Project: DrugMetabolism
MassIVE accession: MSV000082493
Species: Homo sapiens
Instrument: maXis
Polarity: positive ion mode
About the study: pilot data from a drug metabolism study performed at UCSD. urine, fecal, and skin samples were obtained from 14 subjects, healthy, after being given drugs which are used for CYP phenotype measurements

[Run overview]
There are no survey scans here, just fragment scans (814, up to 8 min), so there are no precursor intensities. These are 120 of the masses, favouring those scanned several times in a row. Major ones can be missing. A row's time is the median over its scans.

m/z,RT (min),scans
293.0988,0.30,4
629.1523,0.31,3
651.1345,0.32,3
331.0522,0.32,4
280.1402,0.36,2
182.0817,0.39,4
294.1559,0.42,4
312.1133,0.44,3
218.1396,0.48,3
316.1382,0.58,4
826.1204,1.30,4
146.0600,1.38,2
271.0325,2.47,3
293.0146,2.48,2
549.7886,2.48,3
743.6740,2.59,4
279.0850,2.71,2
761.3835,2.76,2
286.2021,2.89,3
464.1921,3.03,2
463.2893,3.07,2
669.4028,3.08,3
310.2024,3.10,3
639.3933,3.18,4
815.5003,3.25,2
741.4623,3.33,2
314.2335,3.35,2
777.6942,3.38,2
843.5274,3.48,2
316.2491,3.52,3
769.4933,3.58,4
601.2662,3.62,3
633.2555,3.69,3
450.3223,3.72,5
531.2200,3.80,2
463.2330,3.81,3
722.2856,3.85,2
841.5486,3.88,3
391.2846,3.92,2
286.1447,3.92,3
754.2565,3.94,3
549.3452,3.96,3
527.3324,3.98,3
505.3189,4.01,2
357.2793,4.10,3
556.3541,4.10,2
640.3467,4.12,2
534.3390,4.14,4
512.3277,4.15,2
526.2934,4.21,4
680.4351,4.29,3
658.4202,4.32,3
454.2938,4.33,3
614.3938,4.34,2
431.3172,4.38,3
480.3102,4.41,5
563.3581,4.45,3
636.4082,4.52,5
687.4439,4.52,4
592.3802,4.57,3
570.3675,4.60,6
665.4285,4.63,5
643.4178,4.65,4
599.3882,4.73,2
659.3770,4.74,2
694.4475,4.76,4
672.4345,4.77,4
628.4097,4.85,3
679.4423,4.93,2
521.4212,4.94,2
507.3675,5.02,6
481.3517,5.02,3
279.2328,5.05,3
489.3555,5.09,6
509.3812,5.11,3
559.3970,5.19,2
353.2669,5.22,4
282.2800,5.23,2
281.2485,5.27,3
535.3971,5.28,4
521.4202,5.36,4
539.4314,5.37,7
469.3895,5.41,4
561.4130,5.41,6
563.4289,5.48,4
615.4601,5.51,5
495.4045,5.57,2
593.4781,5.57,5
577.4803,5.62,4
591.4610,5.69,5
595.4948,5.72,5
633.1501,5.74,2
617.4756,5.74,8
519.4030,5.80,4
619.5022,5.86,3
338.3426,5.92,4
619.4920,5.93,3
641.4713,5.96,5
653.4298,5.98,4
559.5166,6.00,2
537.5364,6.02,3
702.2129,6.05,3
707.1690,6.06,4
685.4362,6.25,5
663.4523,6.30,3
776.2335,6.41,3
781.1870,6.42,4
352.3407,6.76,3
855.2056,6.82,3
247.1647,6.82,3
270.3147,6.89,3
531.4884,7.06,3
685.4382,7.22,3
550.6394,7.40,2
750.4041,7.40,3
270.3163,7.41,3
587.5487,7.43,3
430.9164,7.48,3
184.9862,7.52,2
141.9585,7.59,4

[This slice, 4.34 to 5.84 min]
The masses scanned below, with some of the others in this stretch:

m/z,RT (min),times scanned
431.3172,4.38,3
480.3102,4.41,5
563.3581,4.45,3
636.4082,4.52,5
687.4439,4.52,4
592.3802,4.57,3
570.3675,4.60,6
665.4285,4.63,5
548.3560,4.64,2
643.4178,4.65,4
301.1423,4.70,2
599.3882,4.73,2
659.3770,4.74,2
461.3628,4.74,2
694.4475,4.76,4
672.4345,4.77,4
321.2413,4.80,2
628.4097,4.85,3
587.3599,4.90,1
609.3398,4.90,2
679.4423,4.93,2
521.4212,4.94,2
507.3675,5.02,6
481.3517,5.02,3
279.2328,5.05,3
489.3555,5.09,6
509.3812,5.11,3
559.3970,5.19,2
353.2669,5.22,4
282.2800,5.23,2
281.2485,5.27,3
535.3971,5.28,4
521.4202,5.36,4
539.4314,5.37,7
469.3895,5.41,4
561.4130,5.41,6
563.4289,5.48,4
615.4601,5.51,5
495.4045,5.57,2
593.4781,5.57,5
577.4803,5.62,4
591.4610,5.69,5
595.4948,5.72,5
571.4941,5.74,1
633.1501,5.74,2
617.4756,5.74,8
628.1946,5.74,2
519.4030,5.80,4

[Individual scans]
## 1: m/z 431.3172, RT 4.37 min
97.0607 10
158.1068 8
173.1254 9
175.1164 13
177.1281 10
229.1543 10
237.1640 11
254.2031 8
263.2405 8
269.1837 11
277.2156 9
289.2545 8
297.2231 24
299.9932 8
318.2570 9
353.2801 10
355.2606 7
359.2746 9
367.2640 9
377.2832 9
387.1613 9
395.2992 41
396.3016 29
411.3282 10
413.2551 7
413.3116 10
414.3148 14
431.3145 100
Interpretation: Ion formula C27H43O4+; adduct and structure open. A better scan would help confirm this.

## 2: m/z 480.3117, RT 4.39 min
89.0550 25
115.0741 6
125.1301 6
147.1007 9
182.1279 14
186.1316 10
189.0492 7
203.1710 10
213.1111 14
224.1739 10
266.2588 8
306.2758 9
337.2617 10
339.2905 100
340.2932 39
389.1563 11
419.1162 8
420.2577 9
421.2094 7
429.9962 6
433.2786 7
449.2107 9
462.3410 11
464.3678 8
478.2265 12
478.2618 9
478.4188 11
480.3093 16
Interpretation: A weak lead: LPE 18:1, C23H46NO7P, [M+H]+. Estimated probability 0.58.
Fragment ions:
  m/z 480.3093 C23H47NO7P+ (precursor)
  m/z 339.2905 C21H39O3+
  m/z 306.2758 C20H36NO+
  m/z 213.1111 C11H17O4+
  m/z 147.1007 C7H15O3+
  m/z 115.0741 C6H11O2+

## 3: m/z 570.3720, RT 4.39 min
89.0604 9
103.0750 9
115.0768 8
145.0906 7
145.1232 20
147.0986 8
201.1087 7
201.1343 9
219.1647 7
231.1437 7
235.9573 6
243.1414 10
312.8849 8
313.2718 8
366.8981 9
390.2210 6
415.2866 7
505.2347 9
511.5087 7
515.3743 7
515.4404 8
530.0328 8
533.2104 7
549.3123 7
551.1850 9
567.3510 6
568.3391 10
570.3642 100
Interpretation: Low-mass fragments fit 145.1232 C8H17O2+, 89.0604 C4H9O2+. Possible markers: 89.0604 (polyethylene glycol unit).

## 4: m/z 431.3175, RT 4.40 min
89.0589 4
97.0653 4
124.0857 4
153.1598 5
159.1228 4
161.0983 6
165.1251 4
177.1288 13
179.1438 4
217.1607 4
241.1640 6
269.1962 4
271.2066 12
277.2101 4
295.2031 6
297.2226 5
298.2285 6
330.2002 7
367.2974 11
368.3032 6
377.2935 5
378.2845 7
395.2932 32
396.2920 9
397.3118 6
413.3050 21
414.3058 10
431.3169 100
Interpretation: Tentative composition C27H43O4+.

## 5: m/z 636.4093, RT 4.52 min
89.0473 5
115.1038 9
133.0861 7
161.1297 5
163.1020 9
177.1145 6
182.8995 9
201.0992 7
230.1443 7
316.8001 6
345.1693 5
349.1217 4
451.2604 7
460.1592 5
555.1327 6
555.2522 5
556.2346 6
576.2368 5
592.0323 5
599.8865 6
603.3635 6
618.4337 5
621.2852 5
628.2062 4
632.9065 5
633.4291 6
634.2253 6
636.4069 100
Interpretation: Tentative composition C33H59NNaO9+. This ion alone may not settle the call.

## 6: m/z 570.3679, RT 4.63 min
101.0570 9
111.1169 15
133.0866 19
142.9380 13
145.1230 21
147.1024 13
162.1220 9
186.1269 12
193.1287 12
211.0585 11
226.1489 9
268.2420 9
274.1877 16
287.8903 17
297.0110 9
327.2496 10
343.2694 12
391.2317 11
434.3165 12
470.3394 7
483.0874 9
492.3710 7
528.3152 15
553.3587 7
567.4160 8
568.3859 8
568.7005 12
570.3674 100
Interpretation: Mass differences fit C3H6 to 528.3152. Low-mass fragments fit 145.1230 C8H17O2+, 111.1169 C8H15+.

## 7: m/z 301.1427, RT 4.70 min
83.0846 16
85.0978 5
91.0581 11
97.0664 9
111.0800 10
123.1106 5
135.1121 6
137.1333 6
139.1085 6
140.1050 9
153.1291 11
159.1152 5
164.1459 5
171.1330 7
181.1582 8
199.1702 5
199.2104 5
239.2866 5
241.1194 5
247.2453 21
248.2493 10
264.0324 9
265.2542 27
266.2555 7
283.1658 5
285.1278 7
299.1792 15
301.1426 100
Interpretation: Tentative composition C16H22NaO4+. A better scan would help confirm this.

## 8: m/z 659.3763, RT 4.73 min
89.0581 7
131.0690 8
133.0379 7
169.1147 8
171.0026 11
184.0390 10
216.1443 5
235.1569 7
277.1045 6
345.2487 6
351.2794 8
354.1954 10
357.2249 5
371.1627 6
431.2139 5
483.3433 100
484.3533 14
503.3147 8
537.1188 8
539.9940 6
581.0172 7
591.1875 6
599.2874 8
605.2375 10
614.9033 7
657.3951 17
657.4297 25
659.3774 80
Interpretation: Tentative composition C35H56NaO10+. A better scan would help confirm this. Estimated probability 0.77.
Fragment ions:
  m/z 659.3774 C35H56NaO10+ (precursor)
  m/z 483.3433 C29H48NaO4+
  m/z 371.1627 C16H28NaO8+
  m/z 131.0690 C6H11O3+

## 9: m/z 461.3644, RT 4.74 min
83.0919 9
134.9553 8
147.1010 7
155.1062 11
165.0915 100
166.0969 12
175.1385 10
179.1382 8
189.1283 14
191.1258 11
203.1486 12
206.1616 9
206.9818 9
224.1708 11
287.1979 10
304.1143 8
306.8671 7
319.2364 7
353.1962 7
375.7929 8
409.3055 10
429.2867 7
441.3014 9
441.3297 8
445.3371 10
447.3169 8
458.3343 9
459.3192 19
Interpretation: Tentative composition C29H49O4+. A better scan would help confirm this. Estimated probability 0.81.
Fragment ions:
  m/z 409.3055 C28H41O2+
  m/z 287.1979 C19H27O2+
  m/z 191.1258 C9H19O4+
  m/z 189.1283 C13H17O+
  m/z 165.0915 C10H13O2+
  m/z 155.1062 C9H15O2+
  m/z 147.1010 C7H15O3+
Possible structures for C29H48O4 [M+H]+ (probability):
  13'-carboxy-alpha-tocopherol, Cc1c(C)c2c(c(C)c1O)CCC(C)(CCCC(C)CCCC(C)CCCC(C)C(=O)O)O2: 0.25
  something else: 0.75

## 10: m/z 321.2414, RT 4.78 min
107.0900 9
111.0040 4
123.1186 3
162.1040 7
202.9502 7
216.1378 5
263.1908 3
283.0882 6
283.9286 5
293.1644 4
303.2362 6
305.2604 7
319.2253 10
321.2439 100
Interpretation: Tentative composition C20H33O3+. A better scan would help confirm this.

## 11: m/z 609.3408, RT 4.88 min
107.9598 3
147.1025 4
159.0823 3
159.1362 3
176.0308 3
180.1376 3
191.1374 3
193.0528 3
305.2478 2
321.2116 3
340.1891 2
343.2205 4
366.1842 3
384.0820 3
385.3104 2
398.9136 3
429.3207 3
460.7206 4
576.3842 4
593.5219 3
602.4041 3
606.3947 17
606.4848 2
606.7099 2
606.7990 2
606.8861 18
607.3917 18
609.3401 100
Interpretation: Tentative composition C34H50NaO8+. This ion alone may not settle the call.

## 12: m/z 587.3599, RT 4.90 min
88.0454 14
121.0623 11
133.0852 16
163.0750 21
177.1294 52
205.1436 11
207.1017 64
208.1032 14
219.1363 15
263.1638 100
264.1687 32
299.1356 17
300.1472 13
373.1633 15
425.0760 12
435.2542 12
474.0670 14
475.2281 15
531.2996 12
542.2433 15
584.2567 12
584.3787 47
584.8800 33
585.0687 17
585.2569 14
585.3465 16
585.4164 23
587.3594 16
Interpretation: Likely Cc1cc(CCC(=O)OCCOCCOCCOC(=O)CCc2cc(C)c(O)c(C(C)(C)C)c2)cc(C(C)(C)C)c1O or a close isomer (C34H50O8, [M+H]+). Much of the strong signal is not assigned to this ion.

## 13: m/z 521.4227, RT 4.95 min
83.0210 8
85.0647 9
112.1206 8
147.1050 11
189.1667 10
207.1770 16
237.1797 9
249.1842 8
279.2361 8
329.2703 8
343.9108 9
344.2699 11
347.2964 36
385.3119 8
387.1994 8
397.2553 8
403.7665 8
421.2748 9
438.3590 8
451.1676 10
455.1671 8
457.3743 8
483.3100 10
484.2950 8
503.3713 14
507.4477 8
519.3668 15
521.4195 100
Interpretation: Tentative composition C32H57O5+. A better scan would help confirm this.

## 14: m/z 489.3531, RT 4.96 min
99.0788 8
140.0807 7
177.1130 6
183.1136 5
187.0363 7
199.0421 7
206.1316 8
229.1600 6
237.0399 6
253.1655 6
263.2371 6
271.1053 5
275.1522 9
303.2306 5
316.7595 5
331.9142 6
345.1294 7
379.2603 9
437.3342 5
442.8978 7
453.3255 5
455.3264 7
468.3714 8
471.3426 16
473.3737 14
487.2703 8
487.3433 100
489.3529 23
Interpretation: Ion formula C30H49O5+; adduct and structure open. A better scan would help confirm this.

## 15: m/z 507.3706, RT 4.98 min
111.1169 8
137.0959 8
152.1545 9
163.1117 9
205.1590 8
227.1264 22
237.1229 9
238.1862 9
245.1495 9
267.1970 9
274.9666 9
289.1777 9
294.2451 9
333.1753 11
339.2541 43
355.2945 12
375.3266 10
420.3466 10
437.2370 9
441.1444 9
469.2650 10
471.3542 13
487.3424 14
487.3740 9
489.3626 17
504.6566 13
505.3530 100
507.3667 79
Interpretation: Tentative composition C30H51O6+. A better scan would help confirm this.

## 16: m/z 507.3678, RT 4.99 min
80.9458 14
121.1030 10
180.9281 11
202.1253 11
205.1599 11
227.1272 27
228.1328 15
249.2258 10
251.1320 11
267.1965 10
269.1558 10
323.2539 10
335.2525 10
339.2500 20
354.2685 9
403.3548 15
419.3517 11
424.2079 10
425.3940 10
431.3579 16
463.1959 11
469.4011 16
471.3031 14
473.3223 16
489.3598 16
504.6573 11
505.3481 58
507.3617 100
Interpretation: Tentative composition C30H51O6+. A better scan would help confirm this.

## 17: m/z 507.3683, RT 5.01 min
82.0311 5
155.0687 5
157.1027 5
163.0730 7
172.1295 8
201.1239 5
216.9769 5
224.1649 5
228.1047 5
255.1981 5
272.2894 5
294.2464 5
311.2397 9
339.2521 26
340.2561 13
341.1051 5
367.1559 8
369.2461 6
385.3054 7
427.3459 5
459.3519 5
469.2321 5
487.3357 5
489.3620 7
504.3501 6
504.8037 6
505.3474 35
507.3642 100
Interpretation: Tentative composition C30H51O6+. A better scan would help confirm this.

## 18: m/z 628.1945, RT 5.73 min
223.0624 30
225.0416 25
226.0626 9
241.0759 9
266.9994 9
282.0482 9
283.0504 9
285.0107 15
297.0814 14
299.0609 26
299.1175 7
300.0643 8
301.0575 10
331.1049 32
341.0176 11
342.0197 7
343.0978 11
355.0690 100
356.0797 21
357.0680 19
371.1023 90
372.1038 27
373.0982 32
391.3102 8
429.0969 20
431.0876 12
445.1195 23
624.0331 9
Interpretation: Reads as siloxane background ion. A better scan would help confirm this. Estimated probability 0.93.

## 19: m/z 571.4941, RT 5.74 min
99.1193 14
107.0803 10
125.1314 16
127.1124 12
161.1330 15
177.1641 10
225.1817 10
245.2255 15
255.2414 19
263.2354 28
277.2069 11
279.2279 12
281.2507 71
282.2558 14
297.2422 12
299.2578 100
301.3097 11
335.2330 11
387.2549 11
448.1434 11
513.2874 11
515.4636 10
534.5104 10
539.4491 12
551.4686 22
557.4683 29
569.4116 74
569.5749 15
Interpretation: Tentative composition C34H67O6+. A better scan would help confirm this.

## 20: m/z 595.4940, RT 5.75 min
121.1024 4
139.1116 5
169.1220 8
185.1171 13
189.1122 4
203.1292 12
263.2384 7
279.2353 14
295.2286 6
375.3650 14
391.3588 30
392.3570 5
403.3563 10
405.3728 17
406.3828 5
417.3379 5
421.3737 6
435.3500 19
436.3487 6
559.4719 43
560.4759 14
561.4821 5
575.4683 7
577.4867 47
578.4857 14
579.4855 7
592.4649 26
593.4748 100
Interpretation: Tentative composition C36H67O6+.

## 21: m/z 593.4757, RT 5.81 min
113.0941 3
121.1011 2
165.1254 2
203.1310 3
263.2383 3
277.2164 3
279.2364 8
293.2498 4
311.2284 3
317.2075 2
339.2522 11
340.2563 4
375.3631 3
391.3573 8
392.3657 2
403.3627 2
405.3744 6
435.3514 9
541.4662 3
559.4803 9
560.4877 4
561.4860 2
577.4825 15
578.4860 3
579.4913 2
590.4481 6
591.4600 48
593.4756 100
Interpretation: Tentative composition C36H65O6+. A better scan would help confirm this.

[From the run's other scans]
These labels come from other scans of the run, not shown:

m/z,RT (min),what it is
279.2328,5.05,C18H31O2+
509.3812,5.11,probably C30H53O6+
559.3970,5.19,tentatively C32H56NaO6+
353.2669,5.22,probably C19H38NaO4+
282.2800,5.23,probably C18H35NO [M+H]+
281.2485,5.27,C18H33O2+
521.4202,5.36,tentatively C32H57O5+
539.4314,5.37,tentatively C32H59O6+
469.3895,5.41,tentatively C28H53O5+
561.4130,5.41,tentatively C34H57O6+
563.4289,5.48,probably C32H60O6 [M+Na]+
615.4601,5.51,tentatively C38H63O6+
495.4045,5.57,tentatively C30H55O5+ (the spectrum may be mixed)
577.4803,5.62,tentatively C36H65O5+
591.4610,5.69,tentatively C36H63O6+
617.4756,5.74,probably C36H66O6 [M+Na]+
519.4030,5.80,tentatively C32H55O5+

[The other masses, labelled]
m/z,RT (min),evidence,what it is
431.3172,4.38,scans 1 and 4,probably C27H43O4+
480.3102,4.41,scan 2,"tentatively LPE 18:1, C23H46NO7P [M+H]+"
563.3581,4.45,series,"probably an ethoxylated polymer, one of a series 44.026 Da apart in neutral mass"
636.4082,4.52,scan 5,"tentatively C33H59NNaO9+, in a PEG-type series, so probably a contaminant"
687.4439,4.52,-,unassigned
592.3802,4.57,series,"probably an ethoxylated polymer, one of a series 44.026 Da apart in neutral mass"
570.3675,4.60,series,"probably an ethoxylated polymer, one of a series 44.026 Da apart in neutral mass"
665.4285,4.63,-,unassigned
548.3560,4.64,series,"probably an ethoxylated polymer, one of a series 44.026 Da apart in neutral mass"
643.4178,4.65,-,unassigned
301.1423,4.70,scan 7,tentatively C16H22NaO4+
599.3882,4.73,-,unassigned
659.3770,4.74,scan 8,tentatively C35H56NaO10+
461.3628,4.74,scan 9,tentatively C29H49O4+
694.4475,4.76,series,"probably an ethoxylated polymer, one of a series 44.026 Da apart in neutral mass"
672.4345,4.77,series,"probably an ethoxylated polymer, one of a series 44.026 Da apart in neutral mass"
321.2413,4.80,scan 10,tentatively C20H33O3+
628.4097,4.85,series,"probably an ethoxylated polymer, one of a series 44.026 Da apart in neutral mass"
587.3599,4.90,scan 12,"likely Cc1cc(CCC(=O)OCCOCCOCCOC(=O)CCc2cc(C)c(O)c(C(C)(C)C)c2)cc(C(C)(C)C)c1O or an isomer, C34H50O8 [M+H]+ (the spectrum may be mixed), usually a lab contaminant"
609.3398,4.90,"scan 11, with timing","probably [M+Na]+ of the molecule that gives 587.3599 (C34H50O8), usually a lab contaminant"
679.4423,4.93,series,"probably an ethoxylated polymer, one of a series 44.026 Da apart in neutral mass"
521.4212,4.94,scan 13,tentatively C32H57O5+
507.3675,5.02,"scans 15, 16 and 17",tentatively C30H51O6+
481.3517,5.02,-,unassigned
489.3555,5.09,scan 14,probably C30H49O5+
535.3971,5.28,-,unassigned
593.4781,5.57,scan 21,tentatively C36H65O6+
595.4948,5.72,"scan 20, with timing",probably [M+H]+ of the molecule that gives 617.4756 (C36H66O6)
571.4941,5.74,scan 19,tentatively C34H67O6+
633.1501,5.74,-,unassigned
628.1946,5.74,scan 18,probably a siloxane background ion

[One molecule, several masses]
- At 4.90 min, 2 masses probably come from one molecule, likely Cc1cc(CCC(=O)OCCOCCOCCOC(=O)CCc2cc(C)c(O)c(C(C)(C)C)c2)cc(C(C)(C)C)c1O or an isomer (C34H50O8), usually a lab contaminant: 587.3599 [M+H]+ and 609.3398 [M+Na]+.
- At 5.74 min, 2 masses probably come from one molecule, C36H66O6: 617.4756 [M+Na]+ and 595.4948 [M+H]+.